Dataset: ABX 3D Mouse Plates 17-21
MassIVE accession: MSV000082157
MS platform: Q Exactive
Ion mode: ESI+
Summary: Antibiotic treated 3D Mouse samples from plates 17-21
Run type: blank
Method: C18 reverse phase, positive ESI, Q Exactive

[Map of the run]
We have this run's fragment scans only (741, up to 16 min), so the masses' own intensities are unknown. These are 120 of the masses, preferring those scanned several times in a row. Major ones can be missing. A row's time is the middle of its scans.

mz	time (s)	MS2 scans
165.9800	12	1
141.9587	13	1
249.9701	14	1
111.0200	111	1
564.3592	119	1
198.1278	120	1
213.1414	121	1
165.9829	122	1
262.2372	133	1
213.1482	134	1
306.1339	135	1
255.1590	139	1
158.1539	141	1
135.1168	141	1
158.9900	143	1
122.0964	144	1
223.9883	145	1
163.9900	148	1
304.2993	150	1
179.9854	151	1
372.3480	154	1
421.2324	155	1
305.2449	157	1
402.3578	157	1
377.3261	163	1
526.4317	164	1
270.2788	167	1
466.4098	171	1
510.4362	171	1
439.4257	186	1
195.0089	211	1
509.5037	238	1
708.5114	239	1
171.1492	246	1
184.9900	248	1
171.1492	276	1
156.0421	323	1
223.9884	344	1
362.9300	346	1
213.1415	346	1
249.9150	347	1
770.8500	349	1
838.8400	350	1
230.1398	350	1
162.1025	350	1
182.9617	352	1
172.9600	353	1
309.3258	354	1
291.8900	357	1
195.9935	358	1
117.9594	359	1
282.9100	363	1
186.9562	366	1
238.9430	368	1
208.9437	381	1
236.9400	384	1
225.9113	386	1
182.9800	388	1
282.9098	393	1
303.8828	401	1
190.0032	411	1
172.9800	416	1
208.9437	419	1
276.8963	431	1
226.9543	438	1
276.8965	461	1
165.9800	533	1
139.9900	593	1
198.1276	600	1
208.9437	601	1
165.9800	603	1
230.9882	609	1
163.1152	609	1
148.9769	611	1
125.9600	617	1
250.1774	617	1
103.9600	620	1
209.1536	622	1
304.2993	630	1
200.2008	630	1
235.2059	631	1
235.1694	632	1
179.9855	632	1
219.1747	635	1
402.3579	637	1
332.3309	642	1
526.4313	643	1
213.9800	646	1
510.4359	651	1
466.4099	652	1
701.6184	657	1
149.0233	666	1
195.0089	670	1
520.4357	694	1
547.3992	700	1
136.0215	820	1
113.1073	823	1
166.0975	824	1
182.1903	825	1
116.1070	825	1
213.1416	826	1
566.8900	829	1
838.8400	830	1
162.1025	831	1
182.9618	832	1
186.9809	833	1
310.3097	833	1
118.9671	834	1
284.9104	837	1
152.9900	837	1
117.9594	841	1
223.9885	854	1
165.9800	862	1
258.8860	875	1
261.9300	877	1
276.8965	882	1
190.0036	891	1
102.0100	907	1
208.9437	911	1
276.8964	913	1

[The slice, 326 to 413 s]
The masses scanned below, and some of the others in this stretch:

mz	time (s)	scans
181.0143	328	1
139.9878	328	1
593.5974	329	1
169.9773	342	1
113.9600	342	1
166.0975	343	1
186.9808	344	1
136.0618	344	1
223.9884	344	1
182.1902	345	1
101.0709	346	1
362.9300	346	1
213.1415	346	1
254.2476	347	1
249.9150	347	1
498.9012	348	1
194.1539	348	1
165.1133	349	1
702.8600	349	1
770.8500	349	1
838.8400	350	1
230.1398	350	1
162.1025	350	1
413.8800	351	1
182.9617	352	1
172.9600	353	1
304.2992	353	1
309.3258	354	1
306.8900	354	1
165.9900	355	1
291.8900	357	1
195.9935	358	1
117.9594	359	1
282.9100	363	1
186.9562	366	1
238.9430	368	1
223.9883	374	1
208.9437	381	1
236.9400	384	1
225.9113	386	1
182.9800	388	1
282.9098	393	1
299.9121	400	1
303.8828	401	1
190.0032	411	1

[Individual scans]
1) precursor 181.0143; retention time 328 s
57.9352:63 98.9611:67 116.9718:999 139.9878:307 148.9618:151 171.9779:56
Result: Reads as inorganic or metal-containing ion. Estimated probability 0.80.

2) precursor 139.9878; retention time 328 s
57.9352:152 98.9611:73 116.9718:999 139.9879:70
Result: Reads as inorganic or metal-containing ion. A better scan would help confirm this. Estimated probability 0.78.

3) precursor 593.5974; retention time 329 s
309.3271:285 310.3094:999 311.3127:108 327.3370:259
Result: [M+H]+ of C38H76N2O2; a weak lead is CCCCCCCCCCCCCCCCCC(=O)NCCNC(=O)CCCCCCCCCCCCCCCCC or something close to it. Estimated probability 0.52. Likely class: Fatty Acyls.
Fragment ions: 327.3370: C20H43N2O+; 310.3094: C20H40NO+; 309.3271: C20H41N2+
Chance of each structure for C38H76N2O2 [M+H]+: CCCCCCCCCCCCCCCCCC(=O)NCCNC(=O)CCCCCCCCCCCCCCCCC 44%; not listed 56%

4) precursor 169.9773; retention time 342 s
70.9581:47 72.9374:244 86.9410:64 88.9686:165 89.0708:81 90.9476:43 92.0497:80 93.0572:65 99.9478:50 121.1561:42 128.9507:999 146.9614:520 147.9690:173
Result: Reads as inorganic or metal-containing ion. Estimated probability 0.80.

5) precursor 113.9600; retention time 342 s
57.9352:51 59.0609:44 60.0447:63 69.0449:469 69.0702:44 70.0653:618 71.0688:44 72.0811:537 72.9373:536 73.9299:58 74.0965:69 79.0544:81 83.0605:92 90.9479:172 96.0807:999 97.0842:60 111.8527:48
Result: Reads as inorganic or metal-containing ion. A better scan would help confirm this. Estimated probability 0.76.

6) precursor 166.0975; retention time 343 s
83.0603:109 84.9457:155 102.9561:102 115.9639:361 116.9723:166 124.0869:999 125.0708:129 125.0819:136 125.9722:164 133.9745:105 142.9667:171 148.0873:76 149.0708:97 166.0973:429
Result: Ion formula C8H12N3O+; adduct and structure open. A better scan would help confirm this.

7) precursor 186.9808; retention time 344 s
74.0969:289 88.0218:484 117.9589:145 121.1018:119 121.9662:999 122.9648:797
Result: Reads as inorganic or metal-containing ion. A better scan would help confirm this. Estimated probability 0.78.

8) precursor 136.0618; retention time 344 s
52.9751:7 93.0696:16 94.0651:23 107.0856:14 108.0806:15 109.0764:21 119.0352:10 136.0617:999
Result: Ion formula C5H6N5+; adduct and structure open.

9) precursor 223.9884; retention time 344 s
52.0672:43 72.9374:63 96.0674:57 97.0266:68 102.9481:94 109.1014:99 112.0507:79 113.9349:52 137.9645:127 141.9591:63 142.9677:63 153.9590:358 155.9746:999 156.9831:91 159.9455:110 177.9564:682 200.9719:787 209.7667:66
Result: Reads as inorganic or metal-containing ion. Estimated probability 0.80.

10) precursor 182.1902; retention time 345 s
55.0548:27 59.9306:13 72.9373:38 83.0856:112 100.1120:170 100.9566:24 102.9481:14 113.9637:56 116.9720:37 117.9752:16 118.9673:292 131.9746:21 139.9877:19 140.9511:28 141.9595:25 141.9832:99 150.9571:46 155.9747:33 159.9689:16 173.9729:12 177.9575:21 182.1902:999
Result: Ion formula C12H24N+; adduct and structure open.

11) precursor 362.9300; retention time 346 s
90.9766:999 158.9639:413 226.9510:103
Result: Reads as salt cluster ion. Estimated probability 0.97.

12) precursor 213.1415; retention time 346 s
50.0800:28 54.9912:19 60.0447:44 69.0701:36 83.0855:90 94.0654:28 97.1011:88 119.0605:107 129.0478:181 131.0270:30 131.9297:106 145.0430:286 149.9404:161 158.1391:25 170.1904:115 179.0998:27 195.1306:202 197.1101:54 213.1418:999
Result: Neutral losses: H2O to 195.1306.

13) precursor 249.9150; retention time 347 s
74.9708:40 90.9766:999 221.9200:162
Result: Reads as inorganic or metal-containing ion. Estimated probability 0.80.

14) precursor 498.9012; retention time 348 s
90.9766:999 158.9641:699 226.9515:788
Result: Reads as salt cluster ion. Estimated probability 0.96.

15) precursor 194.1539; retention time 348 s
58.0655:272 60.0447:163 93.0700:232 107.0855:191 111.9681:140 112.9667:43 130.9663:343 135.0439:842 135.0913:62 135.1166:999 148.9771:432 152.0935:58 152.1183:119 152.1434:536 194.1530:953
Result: Ion C12H20NO+, likely [M+H]+ of C12H19NO; structure open. Estimated probability 0.74.
Fragment ions: 194.1530: precursor; 152.1434: C10H18N+ (loss of C2H2O); 135.1166: C10H15+ (loss of C2H5NO); 107.0855: C8H11+ (loss of C4H9NO); 93.0700: C7H9+; 60.0447: C2H6NO+; 58.0655: C3H8N+

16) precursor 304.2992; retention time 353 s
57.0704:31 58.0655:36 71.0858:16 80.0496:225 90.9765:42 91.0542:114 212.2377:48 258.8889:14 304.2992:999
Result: [M]+ of C21H38N; a weak lead is Benzododecinium, CCCCCCCCCCCC[N+](C)(C)Cc1ccccc1 or something close to it. Estimated probability 0.70.
Fragment ions: 304.2992: precursor; 212.2377: C14H30N+ (loss of C7H8); 91.0542: C7H7+; 80.0496: C5H6N+; 71.0858: C5H11+; 58.0655: C3H8N+; 57.0704: C4H9+

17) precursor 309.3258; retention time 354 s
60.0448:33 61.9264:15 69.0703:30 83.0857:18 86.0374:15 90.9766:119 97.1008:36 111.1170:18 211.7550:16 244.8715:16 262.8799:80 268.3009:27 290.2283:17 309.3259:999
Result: No annotation.

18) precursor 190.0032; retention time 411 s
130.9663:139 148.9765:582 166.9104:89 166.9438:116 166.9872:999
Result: Reads as inorganic or metal-containing ion. Estimated probability 0.80.

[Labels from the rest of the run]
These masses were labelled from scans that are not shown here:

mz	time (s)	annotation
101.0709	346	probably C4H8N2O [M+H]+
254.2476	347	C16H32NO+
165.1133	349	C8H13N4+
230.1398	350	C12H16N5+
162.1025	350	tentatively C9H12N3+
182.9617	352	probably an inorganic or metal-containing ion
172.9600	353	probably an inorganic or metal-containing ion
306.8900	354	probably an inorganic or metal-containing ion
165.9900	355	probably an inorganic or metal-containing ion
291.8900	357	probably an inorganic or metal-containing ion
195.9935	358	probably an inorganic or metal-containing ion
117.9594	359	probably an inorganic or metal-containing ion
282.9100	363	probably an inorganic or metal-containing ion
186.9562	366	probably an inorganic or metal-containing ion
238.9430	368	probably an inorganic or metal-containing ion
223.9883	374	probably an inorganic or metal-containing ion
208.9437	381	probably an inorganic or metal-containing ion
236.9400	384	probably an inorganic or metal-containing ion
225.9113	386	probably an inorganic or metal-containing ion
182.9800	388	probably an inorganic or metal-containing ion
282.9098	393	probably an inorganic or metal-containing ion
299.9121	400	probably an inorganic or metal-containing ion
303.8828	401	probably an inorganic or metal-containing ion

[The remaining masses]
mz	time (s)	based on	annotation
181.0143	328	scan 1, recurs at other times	probably an inorganic or metal-containing ion (perhaps background, or a peak's tail)
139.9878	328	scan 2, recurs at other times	probably an inorganic or metal-containing ion (perhaps background, or a peak's tail)
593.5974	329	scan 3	tentatively CCCCCCCCCCCCCCCCCC(=O)NCCNC(=O)CCCCCCCCCCCCCCCCC or an isomer, C38H76N2O2 [M+H]+, usually a lab contaminant
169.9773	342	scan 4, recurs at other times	probably an inorganic or metal-containing ion (perhaps background, or a peak's tail)
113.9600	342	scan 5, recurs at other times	probably an inorganic or metal-containing ion (perhaps background, or a peak's tail)
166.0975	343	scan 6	probably C8H12N3O+
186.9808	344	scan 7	probably an inorganic or metal-containing ion
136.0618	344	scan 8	probably C5H6N5+
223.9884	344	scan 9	probably an inorganic or metal-containing ion
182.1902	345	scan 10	probably C12H24N+
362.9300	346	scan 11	probably a salt cluster ion
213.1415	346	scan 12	unassigned
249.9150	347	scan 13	probably an inorganic or metal-containing ion
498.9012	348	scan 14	probably a salt cluster ion
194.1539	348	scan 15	probably C12H19NO [M+H]+
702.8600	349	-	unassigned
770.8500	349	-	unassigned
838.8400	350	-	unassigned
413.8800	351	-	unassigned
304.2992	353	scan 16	tentatively Benzododecinium or an isomer, C21H38N [M]+, usually a lab contaminant
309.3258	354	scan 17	unassigned
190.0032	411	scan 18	probably an inorganic or metal-containing ion